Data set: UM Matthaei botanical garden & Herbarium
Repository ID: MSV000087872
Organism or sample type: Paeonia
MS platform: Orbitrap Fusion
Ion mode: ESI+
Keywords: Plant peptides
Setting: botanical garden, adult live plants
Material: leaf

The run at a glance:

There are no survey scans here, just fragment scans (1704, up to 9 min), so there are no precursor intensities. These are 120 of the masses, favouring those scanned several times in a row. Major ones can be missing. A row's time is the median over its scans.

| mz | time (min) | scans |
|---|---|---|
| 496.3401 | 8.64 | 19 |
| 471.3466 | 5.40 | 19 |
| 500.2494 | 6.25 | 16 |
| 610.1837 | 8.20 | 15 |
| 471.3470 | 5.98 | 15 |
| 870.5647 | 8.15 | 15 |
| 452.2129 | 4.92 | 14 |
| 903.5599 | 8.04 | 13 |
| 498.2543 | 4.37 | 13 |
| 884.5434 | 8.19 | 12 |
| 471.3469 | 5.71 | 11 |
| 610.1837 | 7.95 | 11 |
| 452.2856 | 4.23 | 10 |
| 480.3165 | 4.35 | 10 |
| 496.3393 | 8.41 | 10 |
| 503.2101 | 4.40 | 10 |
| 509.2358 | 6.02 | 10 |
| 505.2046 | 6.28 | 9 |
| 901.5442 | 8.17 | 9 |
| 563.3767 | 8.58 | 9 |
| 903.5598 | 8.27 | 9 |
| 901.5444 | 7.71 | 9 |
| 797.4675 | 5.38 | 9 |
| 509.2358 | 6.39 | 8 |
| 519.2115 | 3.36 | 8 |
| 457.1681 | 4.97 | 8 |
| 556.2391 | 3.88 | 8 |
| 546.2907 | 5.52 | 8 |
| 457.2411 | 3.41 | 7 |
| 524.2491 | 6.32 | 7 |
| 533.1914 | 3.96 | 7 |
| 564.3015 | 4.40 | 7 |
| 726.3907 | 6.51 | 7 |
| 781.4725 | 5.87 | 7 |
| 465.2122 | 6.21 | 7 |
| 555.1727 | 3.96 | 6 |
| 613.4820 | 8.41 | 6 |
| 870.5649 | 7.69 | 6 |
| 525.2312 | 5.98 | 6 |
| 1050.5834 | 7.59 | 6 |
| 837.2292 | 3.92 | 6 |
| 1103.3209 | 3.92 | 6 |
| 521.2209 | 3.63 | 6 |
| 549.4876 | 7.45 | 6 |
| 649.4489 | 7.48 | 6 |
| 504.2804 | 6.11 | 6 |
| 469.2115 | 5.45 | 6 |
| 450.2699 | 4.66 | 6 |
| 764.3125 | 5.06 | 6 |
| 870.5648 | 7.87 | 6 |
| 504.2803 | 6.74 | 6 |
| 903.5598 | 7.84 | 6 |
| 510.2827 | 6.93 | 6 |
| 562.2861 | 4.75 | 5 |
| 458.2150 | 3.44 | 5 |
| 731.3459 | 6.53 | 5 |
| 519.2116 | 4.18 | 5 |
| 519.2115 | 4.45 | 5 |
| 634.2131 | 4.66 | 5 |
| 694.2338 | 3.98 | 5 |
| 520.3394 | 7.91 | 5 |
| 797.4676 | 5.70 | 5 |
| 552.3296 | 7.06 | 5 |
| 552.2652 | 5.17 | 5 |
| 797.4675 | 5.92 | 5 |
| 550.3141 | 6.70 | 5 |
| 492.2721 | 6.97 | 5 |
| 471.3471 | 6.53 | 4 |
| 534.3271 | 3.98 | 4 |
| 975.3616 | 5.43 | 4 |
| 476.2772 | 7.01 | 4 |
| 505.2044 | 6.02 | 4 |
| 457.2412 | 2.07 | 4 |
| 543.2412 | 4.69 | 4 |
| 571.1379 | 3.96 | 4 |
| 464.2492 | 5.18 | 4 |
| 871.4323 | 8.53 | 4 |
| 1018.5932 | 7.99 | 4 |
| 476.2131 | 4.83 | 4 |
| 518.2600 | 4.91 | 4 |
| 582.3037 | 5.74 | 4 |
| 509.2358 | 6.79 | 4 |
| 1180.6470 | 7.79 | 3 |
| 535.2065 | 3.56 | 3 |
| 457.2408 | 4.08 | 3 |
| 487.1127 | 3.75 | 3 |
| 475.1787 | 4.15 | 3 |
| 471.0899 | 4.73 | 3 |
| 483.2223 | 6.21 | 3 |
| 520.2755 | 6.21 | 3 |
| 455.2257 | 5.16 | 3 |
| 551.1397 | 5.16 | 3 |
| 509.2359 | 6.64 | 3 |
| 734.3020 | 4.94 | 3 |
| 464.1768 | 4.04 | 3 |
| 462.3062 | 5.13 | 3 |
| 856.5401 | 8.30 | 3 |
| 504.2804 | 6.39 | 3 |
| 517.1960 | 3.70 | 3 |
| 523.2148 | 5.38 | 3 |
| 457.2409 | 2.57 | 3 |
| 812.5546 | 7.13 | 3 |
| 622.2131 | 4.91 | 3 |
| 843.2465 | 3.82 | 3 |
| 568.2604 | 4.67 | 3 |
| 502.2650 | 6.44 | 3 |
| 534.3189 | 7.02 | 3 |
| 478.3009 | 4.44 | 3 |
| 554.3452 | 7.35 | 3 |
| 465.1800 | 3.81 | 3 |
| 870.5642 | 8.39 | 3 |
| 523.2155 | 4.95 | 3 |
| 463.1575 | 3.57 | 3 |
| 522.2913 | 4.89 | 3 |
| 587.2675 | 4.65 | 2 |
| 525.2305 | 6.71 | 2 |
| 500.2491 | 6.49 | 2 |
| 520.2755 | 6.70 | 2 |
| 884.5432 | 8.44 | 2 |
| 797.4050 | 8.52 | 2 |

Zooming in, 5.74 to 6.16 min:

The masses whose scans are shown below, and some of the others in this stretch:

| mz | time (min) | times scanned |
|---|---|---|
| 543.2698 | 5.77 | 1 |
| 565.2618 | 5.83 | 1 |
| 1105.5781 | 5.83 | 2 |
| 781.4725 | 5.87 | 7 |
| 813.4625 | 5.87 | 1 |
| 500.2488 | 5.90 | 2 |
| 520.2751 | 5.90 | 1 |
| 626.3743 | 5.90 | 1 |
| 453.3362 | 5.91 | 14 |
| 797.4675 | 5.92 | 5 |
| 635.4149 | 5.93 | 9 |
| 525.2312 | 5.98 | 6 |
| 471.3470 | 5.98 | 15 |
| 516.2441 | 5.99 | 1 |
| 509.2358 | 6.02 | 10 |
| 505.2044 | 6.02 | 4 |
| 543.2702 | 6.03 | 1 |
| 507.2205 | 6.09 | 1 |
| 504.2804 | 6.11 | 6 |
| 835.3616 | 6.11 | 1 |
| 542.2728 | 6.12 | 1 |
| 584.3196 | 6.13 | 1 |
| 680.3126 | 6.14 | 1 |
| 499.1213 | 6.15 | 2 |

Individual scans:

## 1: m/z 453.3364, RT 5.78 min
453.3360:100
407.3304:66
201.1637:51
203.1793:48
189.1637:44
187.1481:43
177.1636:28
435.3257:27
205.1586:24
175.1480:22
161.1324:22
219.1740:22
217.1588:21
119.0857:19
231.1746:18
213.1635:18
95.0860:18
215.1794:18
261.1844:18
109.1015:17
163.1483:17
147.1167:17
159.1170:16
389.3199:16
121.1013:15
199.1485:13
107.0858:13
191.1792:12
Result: Composition C30H45O3+; not identified further. Class: Prenol lipids.
Peak assignments: m/z 95.0860 C7H11+ | m/z 107.0858 C8H11+ | m/z 109.1015 C8H13+ | m/z 119.0857 C9H11+ | m/z 121.1013 C9H13+ | m/z 147.1167 C11H15+ | m/z 159.1170 C12H15+ | m/z 161.1324 C12H17+ | m/z 163.1483 C12H19+ | m/z 175.1480 C13H19+ | m/z 177.1636 C13H21+ | m/z 187.1481 C14H19+ | m/z 189.1637 C14H21+ | m/z 191.1792 C14H23+ | m/z 199.1485 C15H19+ | m/z 201.1637 C15H21+ | m/z 203.1793 C15H23+ | m/z 205.1586 C14H21O+ | m/z 213.1635 C16H21+ | m/z 215.1794 C16H23+ | m/z 217.1588 C15H21O+ | m/z 219.1740 C15H23O+ | m/z 231.1746 C16H23O+ | m/z 261.1844 C17H25O2+ | m/z 389.3199 C29H41+ (loss of CH2O2 + H2O) | m/z 407.3304 C29H43O+ (loss of CH2O2) | m/z 435.3257 C30H43O2+ (loss of H2O) | m/z 453.3360 precursor

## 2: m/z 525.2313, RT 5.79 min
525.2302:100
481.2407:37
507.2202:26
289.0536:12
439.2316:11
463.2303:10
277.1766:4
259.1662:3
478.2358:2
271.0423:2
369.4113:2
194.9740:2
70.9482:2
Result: C24H38NaO11+; most likely C24H38O11 as [M+Na]+. No structure assigned.
Peak assignments: m/z 259.1662 C15H24NaO2+ | m/z 271.0423 C9H12NaO8+ | m/z 289.0536 C9H14NaO9+ | m/z 439.2316 C21H36NaO8+ (loss of C3H2O3) | m/z 463.2303 C23H36NaO8+ (loss of CH2O3) | m/z 481.2407 C23H38NaO9+ (loss of CO2) | m/z 507.2202 C24H36NaO10+ (loss of H2O) | m/z 525.2302 precursor

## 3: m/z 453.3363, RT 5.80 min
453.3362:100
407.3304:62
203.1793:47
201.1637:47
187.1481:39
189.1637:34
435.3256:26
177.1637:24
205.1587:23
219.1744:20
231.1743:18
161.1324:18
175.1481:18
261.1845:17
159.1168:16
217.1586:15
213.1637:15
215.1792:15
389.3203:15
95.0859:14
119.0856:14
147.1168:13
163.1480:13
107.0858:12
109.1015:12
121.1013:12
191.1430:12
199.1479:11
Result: Composition C30H45O3+; not identified further. Class: Prenol lipids.
Peak assignments: m/z 95.0859 C7H11+ | m/z 107.0858 C8H11+ | m/z 109.1015 C8H13+ | m/z 119.0856 C9H11+ | m/z 121.1013 C9H13+ | m/z 147.1168 C11H15+ | m/z 159.1168 C12H15+ | m/z 161.1324 C12H17+ | m/z 163.1480 C12H19+ | m/z 175.1481 C13H19+ | m/z 177.1637 C13H21+ | m/z 187.1481 C14H19+ | m/z 189.1637 C14H21+ | m/z 191.1430 C13H19O+ | m/z 199.1479 C15H19+ | m/z 201.1637 C15H21+ | m/z 203.1793 C15H23+ | m/z 205.1587 C14H21O+ | m/z 213.1637 C16H21+ | m/z 215.1792 C16H23+ | m/z 217.1586 C15H21O+ | m/z 219.1744 C15H23O+ | m/z 231.1743 C16H23O+ | m/z 261.1845 C17H25O2+ | m/z 389.3203 C29H41+ (loss of CH2O2 + H2O) | m/z 407.3304 C29H43O+ (loss of CH2O2) | m/z 435.3256 C30H43O2+ (loss of H2O) | m/z 453.3362 precursor

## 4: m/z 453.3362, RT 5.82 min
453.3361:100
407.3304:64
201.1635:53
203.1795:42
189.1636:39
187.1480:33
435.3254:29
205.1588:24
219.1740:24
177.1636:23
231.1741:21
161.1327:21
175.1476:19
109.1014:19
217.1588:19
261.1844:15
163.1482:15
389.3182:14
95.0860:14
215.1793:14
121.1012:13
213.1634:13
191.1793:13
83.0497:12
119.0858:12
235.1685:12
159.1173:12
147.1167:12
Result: Composition C30H45O3+; not identified further. Class: Prenol lipids.
Peak assignments: m/z 83.0497 C5H7O+ | m/z 95.0860 C7H11+ | m/z 109.1014 C8H13+ | m/z 119.0858 C9H11+ | m/z 121.1012 C9H13+ | m/z 147.1167 C11H15+ | m/z 159.1173 C12H15+ | m/z 161.1327 C12H17+ | m/z 163.1482 C12H19+ | m/z 175.1476 C13H19+ | m/z 177.1636 C13H21+ | m/z 187.1480 C14H19+ | m/z 189.1636 C14H21+ | m/z 191.1793 C14H23+ | m/z 201.1635 C15H21+ | m/z 203.1795 C15H23+ | m/z 205.1588 C14H21O+ | m/z 213.1634 C16H21+ | m/z 215.1793 C16H23+ | m/z 217.1588 C15H21O+ | m/z 219.1740 C15H23O+ | m/z 231.1741 C16H23O+ | m/z 235.1685 C15H23O2+ | m/z 261.1844 C17H25O2+ | m/z 407.3304 C29H43O+ (loss of CH2O2) | m/z 435.3254 C30H43O2+ (loss of H2O) | m/z 453.3361 precursor

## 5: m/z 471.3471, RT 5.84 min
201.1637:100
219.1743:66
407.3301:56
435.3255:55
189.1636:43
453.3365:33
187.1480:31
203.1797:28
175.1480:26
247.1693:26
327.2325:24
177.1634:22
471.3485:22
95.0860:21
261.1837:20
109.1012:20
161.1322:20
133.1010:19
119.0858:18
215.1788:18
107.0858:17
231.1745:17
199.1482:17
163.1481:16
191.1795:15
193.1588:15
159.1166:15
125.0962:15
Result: Composition C30H47O4+; not identified further. Class: Prenol lipids.
Peak assignments: m/z 95.0860 C7H11+ | m/z 107.0858 C8H11+ | m/z 109.1012 C8H13+ | m/z 119.0858 C9H11+ | m/z 125.0962 C8H13O+ | m/z 133.1010 C10H13+ | m/z 159.1166 C12H15+ | m/z 161.1322 C12H17+ | m/z 163.1481 C12H19+ | m/z 175.1480 C13H19+ | m/z 177.1634 C13H21+ | m/z 187.1480 C14H19+ | m/z 189.1636 C14H21+ | m/z 191.1795 C14H23+ | m/z 193.1588 C13H21O+ | m/z 199.1482 C15H19+ | m/z 201.1637 C15H21+ | m/z 203.1797 C15H23+ | m/z 215.1788 C16H23+ | m/z 219.1743 C15H23O+ | m/z 231.1745 C16H23O+ | m/z 247.1693 C16H23O2+ | m/z 327.2325 C22H31O2+ | m/z 407.3301 C29H43O+ (loss of CH2O2 + H2O) | m/z 435.3255 C30H43O2+ (loss of 2 H2O) | m/z 453.3365 C30H45O3+ (loss of H2O) | m/z 471.3485 precursor

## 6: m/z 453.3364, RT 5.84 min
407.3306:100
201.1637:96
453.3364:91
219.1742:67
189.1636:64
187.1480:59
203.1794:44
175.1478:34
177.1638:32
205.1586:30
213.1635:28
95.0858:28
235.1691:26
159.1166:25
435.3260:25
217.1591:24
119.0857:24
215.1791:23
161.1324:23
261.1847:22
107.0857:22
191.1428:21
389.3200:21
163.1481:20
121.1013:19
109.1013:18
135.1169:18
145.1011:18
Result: Composition C30H45O3+; not identified further. Class: Prenol lipids.
Peak assignments: m/z 95.0858 C7H11+ | m/z 107.0857 C8H11+ | m/z 109.1013 C8H13+ | m/z 119.0857 C9H11+ | m/z 121.1013 C9H13+ | m/z 135.1169 C10H15+ | m/z 145.1011 C11H13+ | m/z 159.1166 C12H15+ | m/z 161.1324 C12H17+ | m/z 163.1481 C12H19+ | m/z 175.1478 C13H19+ | m/z 177.1638 C13H21+ | m/z 187.1480 C14H19+ | m/z 189.1636 C14H21+ | m/z 191.1428 C13H19O+ | m/z 201.1637 C15H21+ | m/z 203.1794 C15H23+ | m/z 205.1586 C14H21O+ | m/z 213.1635 C16H21+ | m/z 215.1791 C16H23+ | m/z 217.1591 C15H21O+ | m/z 219.1742 C15H23O+ | m/z 235.1691 C15H23O2+ | m/z 261.1847 C17H25O2+ | m/z 389.3200 C29H41+ (loss of CH2O2 + H2O) | m/z 407.3306 C29H43O+ (loss of CH2O2) | m/z 435.3260 C30H43O2+ (loss of H2O) | m/z 453.3364 precursor

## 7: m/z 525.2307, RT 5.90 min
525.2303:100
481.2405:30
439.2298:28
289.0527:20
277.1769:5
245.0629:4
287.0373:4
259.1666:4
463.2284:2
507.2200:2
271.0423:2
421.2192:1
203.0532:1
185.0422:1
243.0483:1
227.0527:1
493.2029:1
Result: C24H38NaO11+; most likely C24H38O11 as [M+Na]+. No structure assigned.
Peak assignments: m/z 245.0629 C8H14NaO7+ | m/z 259.1666 C15H24NaO2+ | m/z 271.0423 C9H12NaO8+ | m/z 277.1769 C15H26NaO3+ | m/z 287.0373 C9H12NaO9+ | m/z 289.0527 C9H14NaO9+ | m/z 439.2298 C21H36NaO8+ (loss of C3H2O3) | m/z 481.2405 C23H38NaO9+ (loss of CO2) | m/z 507.2200 C24H36NaO10+ (loss of H2O) | m/z 525.2303 precursor

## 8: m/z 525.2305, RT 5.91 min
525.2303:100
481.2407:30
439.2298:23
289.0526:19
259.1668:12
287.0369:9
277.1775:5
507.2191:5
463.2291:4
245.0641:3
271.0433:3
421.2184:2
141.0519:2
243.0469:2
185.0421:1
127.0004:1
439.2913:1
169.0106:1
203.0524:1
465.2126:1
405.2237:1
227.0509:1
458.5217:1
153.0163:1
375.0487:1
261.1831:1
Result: C24H38NaO11+; most likely C24H38O11 as [M+Na]+. No structure assigned.
Peak assignments: m/z 127.0004 C3H4NaO4+ | m/z 141.0519 C5H10NaO3+ | m/z 185.0421 C6H10NaO5+ | m/z 243.0469 C8H12NaO7+ | m/z 245.0641 C8H14NaO7+ | m/z 259.1668 C15H24NaO2+ | m/z 271.0433 C9H12NaO8+ | m/z 277.1775 C15H26NaO3+ | m/z 287.0369 C9H12NaO9+ | m/z 289.0526 C9H14NaO9+ | m/z 439.2298 C21H36NaO8+ (loss of C3H2O3) | m/z 481.2407 C23H38NaO9+ (loss of CO2) | m/z 507.2191 C24H36NaO10+ (loss of H2O) | m/z 525.2303 precursor

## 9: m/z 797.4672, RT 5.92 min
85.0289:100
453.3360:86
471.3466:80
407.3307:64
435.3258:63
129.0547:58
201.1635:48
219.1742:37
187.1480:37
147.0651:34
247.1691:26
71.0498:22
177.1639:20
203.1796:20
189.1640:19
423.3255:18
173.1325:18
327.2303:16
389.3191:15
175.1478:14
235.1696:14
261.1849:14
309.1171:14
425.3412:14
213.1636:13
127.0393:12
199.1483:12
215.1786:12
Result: C42H69O14+; most likely C42H68O14 as [M+H]+. No structure assigned.
Peak assignments: m/z 71.0498 C4H7O+ | m/z 85.0289 C4H5O2+ | m/z 127.0393 C6H7O3+ | m/z 129.0547 C6H9O3+ | m/z 147.0651 C6H11O4+ | m/z 173.1325 C13H17+ | m/z 175.1478 C13H19+ | m/z 177.1639 C13H21+ | m/z 187.1480 C14H19+ | m/z 189.1640 C14H21+ | m/z 199.1483 C15H19+ | m/z 201.1635 C15H21+ | m/z 203.1796 C15H23+ | m/z 213.1636 C16H21+ | m/z 219.1742 C15H23O+ | m/z 235.1696 C15H23O2+ | m/z 247.1691 C16H23O2+ | m/z 261.1849 C17H25O2+ | m/z 407.3307 C29H43O+ | m/z 423.3255 C29H43O2+ | m/z 425.3412 C29H45O2+ | m/z 435.3258 C30H43O2+ | m/z 453.3360 C30H45O3+ | m/z 471.3466 C30H47O4+

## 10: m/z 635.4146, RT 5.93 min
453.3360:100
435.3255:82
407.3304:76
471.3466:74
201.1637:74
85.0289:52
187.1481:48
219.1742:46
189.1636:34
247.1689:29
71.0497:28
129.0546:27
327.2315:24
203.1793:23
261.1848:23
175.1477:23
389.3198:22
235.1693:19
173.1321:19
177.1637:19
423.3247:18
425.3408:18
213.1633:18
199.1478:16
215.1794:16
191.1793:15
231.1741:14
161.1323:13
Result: C36H59O9+; most likely C36H58O9 as [M+H]+. No structure assigned. Class: Prenol lipids.
Peak assignments: m/z 71.0497 C4H7O+ | m/z 85.0289 C4H5O2+ | m/z 129.0546 C6H9O3+ | m/z 161.1323 C12H17+ | m/z 173.1321 C13H17+ | m/z 175.1477 C13H19+ | m/z 177.1637 C13H21+ | m/z 187.1481 C14H19+ | m/z 189.1636 C14H21+ | m/z 191.1793 C14H23+ | m/z 199.1478 C15H19+ | m/z 201.1637 C15H21+ | m/z 203.1793 C15H23+ | m/z 213.1633 C16H21+ | m/z 215.1794 C16H23+ | m/z 219.1742 C15H23O+ | m/z 231.1741 C16H23O+ | m/z 235.1693 C15H23O2+ | m/z 247.1689 C16H23O2+ | m/z 261.1848 C17H25O2+ | m/z 327.2315 C22H31O2+ | m/z 407.3304 C29H43O+ | m/z 425.3408 C29H45O2+ | m/z 453.3360 C30H45O3+ | m/z 471.3466 C30H47O4+
Structure candidates for C36H58O9 [M+H]+, most likely first: CC1OC(OC2C(O)CC3(C)C(CCC4(C)C3CC=C3C5CC(C)(C)CCC5(C(=O)O)CCC34C)C2(C)CO)C(O)C(O)C1O (in silico): 11% | other: 89%

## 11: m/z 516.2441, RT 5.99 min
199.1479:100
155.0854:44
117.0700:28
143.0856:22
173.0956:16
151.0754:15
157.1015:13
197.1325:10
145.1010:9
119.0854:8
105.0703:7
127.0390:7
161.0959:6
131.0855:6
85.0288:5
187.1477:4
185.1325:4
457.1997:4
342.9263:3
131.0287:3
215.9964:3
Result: C24H38NO11+; most likely C24H34O11 as [M+NH4]+. No structure assigned. This scan alone may not settle the call.
Peak assignments: m/z 85.0288 C4H5O2+ | m/z 105.0703 C8H9+ | m/z 117.0700 C9H9+ | m/z 119.0854 C9H11+ | m/z 127.0390 C6H7O3+ | m/z 131.0855 C10H11+ | m/z 143.0856 C11H11+ | m/z 145.1010 C11H13+ | m/z 151.0754 C9H11O2+ | m/z 155.0854 C12H11+ | m/z 157.1015 C12H13+ | m/z 161.0959 C11H13O+ | m/z 173.0956 C12H13O+ | m/z 187.1477 C14H19+ | m/z 197.1325 C15H17+ | m/z 199.1479 C15H19+

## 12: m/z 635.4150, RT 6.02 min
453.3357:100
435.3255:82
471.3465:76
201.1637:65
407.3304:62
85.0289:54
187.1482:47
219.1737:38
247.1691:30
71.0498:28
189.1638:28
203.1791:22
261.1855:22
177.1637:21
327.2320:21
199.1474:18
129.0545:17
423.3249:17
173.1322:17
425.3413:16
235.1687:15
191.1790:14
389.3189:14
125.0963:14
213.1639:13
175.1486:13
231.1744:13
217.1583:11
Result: C36H59O9+; most likely C36H58O9 as [M+H]+. No structure assigned. Class: Prenol lipids.
Peak assignments: m/z 71.0498 C4H7O+ | m/z 85.0289 C4H5O2+ | m/z 125.0963 C8H13O+ | m/z 129.0545 C6H9O3+ | m/z 173.1322 C13H17+ | m/z 175.1486 C13H19+ | m/z 177.1637 C13H21+ | m/z 187.1482 C14H19+ | m/z 189.1638 C14H21+ | m/z 191.1790 C14H23+ | m/z 199.1474 C15H19+ | m/z 201.1637 C15H21+ | m/z 203.1791 C15H23+ | m/z 213.1639 C16H21+ | m/z 217.1583 C15H21O+ | m/z 219.1737 C15H23O+ | m/z 231.1744 C16H23O+ | m/z 235.1687 C15H23O2+ | m/z 247.1691 C16H23O2+ | m/z 261.1855 C17H25O2+ | m/z 327.2320 C22H31O2+ | m/z 407.3304 C29H43O+ | m/z 423.3249 C29H43O2+ | m/z 425.3413 C29H45O2+ | m/z 453.3357 C30H45O3+ | m/z 471.3465 C30H47O4+
Structure candidates for C36H58O9 [M+H]+, most likely first: CC1OC(OC2C(O)CC3(C)C(CCC4(C)C3CC=C3C5CC(C)(C)CCC5(C(=O)O)CCC34C)C2(C)CO)C(O)C(O)C1O (in silico): 11% | other: 89%

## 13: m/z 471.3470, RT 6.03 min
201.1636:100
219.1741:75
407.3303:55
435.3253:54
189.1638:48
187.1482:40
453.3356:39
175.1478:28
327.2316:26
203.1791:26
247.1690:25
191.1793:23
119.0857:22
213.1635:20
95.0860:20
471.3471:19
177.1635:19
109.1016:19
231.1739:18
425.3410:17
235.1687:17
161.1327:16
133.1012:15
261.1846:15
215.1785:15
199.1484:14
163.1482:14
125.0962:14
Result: Composition C30H47O4+; not identified further. Class: Prenol lipids.
Peak assignments: m/z 95.0860 C7H11+ | m/z 109.1016 C8H13+ | m/z 119.0857 C9H11+ | m/z 125.0962 C8H13O+ | m/z 133.1012 C10H13+ | m/z 161.1327 C12H17+ | m/z 163.1482 C12H19+ | m/z 175.1478 C13H19+ | m/z 177.1635 C13H21+ | m/z 187.1482 C14H19+ | m/z 189.1638 C14H21+ | m/z 191.1793 C14H23+ | m/z 199.1484 C15H19+ | m/z 201.1636 C15H21+ | m/z 203.1791 C15H23+ | m/z 213.1635 C16H21+ | m/z 219.1741 C15H23O+ | m/z 231.1739 C16H23O+ | m/z 235.1687 C15H23O2+ | m/z 247.1690 C16H23O2+ | m/z 261.1846 C17H25O2+ | m/z 327.2316 C22H31O2+ | m/z 407.3303 C29H43O+ (loss of CH2O2 + H2O) | m/z 425.3410 C29H45O2+ (loss of CH2O2) | m/z 435.3253 C30H43O2+ (loss of 2 H2O) | m/z 453.3356 C30H45O3+ (loss of H2O) | m/z 471.3471 precursor

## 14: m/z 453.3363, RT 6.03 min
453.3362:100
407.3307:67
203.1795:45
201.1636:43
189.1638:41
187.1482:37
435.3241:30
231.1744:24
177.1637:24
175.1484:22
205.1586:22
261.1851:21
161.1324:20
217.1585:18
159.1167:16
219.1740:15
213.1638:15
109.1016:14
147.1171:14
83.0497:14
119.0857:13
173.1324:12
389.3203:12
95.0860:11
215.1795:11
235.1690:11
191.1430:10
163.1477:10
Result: Composition C30H45O3+; not identified further. Class: Prenol lipids.
Peak assignments: m/z 83.0497 C5H7O+ | m/z 95.0860 C7H11+ | m/z 109.1016 C8H13+ | m/z 119.0857 C9H11+ | m/z 147.1171 C11H15+ | m/z 159.1167 C12H15+ | m/z 161.1324 C12H17+ | m/z 163.1477 C12H19+ | m/z 173.1324 C13H17+ | m/z 175.1484 C13H19+ | m/z 177.1637 C13H21+ | m/z 187.1482 C14H19+ | m/z 189.1638 C14H21+ | m/z 191.1430 C13H19O+ | m/z 201.1636 C15H21+ | m/z 203.1795 C15H23+ | m/z 205.1586 C14H21O+ | m/z 213.1638 C16H21+ | m/z 215.1795 C16H23+ | m/z 217.1585 C15H21O+ | m/z 219.1740 C15H23O+ | m/z 231.1744 C16H23O+ | m/z 235.1690 C15H23O2+ | m/z 261.1851 C17H25O2+ | m/z 389.3203 C29H41+ (loss of CH2O2 + H2O) | m/z 407.3307 C29H43O+ (loss of CH2O2) | m/z 453.3362 precursor

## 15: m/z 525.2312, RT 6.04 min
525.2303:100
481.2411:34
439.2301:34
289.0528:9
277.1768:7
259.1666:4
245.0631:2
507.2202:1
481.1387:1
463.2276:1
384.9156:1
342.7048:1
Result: C24H38NaO11+; most likely C24H38O11 as [M+Na]+. No structure assigned.
Peak assignments: m/z 245.0631 C8H14NaO7+ | m/z 259.1666 C15H24NaO2+ | m/z 277.1768 C15H26NaO3+ | m/z 289.0528 C9H14NaO9+ | m/z 439.2301 C21H36NaO8+ (loss of C3H2O3) | m/z 481.2411 C23H38NaO9+ (loss of CO2) | m/z 507.2202 C24H36NaO10+ (loss of H2O) | m/z 525.2303 precursor

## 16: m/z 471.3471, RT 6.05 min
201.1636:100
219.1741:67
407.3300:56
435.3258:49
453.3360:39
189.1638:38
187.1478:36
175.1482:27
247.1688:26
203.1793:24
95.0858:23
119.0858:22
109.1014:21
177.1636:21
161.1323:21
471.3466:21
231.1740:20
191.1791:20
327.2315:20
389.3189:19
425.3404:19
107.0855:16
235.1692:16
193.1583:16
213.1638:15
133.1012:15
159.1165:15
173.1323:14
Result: Composition C30H47O4+; not identified further. Class: Prenol lipids.
Peak assignments: m/z 95.0858 C7H11+ | m/z 107.0855 C8H11+ | m/z 109.1014 C8H13+ | m/z 119.0858 C9H11+ | m/z 133.1012 C10H13+ | m/z 159.1165 C12H15+ | m/z 161.1323 C12H17+ | m/z 173.1323 C13H17+ | m/z 175.1482 C13H19+ | m/z 177.1636 C13H21+ | m/z 187.1478 C14H19+ | m/z 189.1638 C14H21+ | m/z 191.1791 C14H23+ | m/z 193.1583 C13H21O+ | m/z 201.1636 C15H21+ | m/z 203.1793 C15H23+ | m/z 213.1638 C16H21+ | m/z 219.1741 C15H23O+ | m/z 231.1740 C16H23O+ | m/z 235.1692 C15H23O2+ | m/z 247.1688 C16H23O2+ | m/z 327.2315 C22H31O2+ | m/z 407.3300 C29H43O+ (loss of CH2O2 + H2O) | m/z 435.3258 C30H43O2+ (loss of 2 H2O) | m/z 453.3360 C30H45O3+ (loss of H2O) | m/z 471.3466 precursor

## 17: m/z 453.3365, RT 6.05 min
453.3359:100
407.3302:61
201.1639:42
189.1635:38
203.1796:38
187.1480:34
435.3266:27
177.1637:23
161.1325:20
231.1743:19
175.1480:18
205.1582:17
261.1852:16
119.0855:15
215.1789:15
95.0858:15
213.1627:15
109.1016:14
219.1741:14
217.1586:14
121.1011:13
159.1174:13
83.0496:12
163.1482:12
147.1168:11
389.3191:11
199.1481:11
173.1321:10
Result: Composition C30H45O3+; not identified further. Class: Prenol lipids.
Peak assignments: m/z 83.0496 C5H7O+ | m/z 95.0858 C7H11+ | m/z 109.1016 C8H13+ | m/z 119.0855 C9H11+ | m/z 121.1011 C9H13+ | m/z 147.1168 C11H15+ | m/z 159.1174 C12H15+ | m/z 161.1325 C12H17+ | m/z 163.1482 C12H19+ | m/z 173.1321 C13H17+ | m/z 175.1480 C13H19+ | m/z 177.1637 C13H21+ | m/z 187.1480 C14H19+ | m/z 189.1635 C14H21+ | m/z 199.1481 C15H19+ | m/z 201.1639 C15H21+ | m/z 203.1796 C15H23+ | m/z 205.1582 C14H21O+ | m/z 215.1789 C16H23+ | m/z 217.1586 C15H21O+ | m/z 219.1741 C15H23O+ | m/z 231.1743 C16H23O+ | m/z 261.1852 C17H25O2+ | m/z 407.3302 C29H43O+ (loss of CH2O2) | m/z 435.3266 C30H43O2+ (loss of H2O) | m/z 453.3359 precursor

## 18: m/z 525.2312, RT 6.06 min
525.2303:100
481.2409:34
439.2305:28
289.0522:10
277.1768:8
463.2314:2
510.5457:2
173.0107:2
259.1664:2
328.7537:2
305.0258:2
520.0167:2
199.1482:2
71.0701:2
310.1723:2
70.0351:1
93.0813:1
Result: C24H38NaO11+; most likely C24H38O11 as [M+Na]+. No structure assigned.
Peak assignments: m/z 199.1482 C15H19+ | m/z 259.1664 C15H24NaO2+ | m/z 277.1768 C15H26NaO3+ | m/z 439.2305 C21H36NaO8+ (loss of C3H2O3) | m/z 463.2314 C23H36NaO8+ (loss of CH2O3) | m/z 481.2409 C23H38NaO9+ (loss of CO2) | m/z 525.2303 precursor

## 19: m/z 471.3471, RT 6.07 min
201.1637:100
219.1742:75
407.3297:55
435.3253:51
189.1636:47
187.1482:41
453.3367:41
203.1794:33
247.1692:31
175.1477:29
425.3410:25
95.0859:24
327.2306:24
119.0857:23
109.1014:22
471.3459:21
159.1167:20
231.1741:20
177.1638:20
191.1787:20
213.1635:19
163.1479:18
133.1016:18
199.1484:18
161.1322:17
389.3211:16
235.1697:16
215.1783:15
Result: Composition C30H47O4+; not identified further. Class: Prenol lipids.
Peak assignments: m/z 95.0859 C7H11+ | m/z 109.1014 C8H13+ | m/z 119.0857 C9H11+ | m/z 133.1016 C10H13+ | m/z 159.1167 C12H15+ | m/z 161.1322 C12H17+ | m/z 163.1479 C12H19+ | m/z 175.1477 C13H19+ | m/z 177.1638 C13H21+ | m/z 187.1482 C14H19+ | m/z 189.1636 C14H21+ | m/z 191.1787 C14H23+ | m/z 199.1484 C15H19+ | m/z 201.1637 C15H21+ | m/z 203.1794 C15H23+ | m/z 213.1635 C16H21+ | m/z 219.1742 C15H23O+ | m/z 231.1741 C16H23O+ | m/z 235.1697 C15H23O2+ | m/z 247.1692 C16H23O2+ | m/z 389.3211 C29H41+ | m/z 425.3410 C29H45O2+ (loss of CH2O2) | m/z 435.3253 C30H43O2+ (loss of 2 H2O) | m/z 453.3367 C30H45O3+ (loss of H2O) | m/z 471.3459 precursor

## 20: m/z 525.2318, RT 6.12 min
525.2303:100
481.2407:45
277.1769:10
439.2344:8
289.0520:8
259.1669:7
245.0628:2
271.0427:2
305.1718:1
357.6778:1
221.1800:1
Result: C24H38NaO11+; most likely C24H38O11 as [M+Na]+. No structure assigned.
Peak assignments: m/z 259.1669 C15H24NaO2+ | m/z 277.1769 C15H26NaO3+ | m/z 439.2344 C23H35O8+ (loss of CH3NaO3) | m/z 481.2407 C23H38NaO9+ (loss of CO2) | m/z 525.2303 precursor

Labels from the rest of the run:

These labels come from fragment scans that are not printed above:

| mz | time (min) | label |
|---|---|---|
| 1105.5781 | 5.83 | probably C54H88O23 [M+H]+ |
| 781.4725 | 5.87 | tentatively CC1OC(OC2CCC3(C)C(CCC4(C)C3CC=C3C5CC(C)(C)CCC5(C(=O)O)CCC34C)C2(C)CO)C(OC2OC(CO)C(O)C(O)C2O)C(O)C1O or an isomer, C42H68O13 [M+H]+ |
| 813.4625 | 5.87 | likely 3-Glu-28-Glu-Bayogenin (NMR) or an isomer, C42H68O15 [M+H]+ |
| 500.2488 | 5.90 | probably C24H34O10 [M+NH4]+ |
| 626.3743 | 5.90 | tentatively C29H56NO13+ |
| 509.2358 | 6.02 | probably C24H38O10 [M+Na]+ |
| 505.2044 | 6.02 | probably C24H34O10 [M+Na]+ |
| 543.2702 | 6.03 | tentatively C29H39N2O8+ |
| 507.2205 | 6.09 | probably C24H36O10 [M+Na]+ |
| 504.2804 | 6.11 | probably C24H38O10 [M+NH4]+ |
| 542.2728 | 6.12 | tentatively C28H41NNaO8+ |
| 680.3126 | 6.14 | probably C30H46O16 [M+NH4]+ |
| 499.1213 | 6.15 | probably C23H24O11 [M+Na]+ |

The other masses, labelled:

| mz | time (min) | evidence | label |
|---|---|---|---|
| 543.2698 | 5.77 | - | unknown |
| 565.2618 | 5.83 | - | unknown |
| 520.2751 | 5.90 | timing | probably [M+NH4]+ of the molecule that gives 525.2312 (C24H38O11) |
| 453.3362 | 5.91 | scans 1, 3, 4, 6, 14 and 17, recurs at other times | C30H45O3+ (perhaps background, or a peak's tail) |
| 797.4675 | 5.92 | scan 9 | probably C42H68O14 [M+H]+ |
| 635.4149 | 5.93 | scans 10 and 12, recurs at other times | probably C36H58O9 [M+H]+ (perhaps background, or a peak's tail) |
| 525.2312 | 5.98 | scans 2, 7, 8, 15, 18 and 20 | probably C24H38O11 [M+Na]+ |
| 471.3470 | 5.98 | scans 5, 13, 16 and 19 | C30H47O4+ |
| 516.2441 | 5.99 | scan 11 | probably C24H34O11 [M+NH4]+ |
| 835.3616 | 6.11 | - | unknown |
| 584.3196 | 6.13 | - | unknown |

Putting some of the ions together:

- At 5.98 min, 2 masses probably come from one molecule, C24H38O11: 525.2312 [M+Na]+ and 520.2751 [M+NH4]+.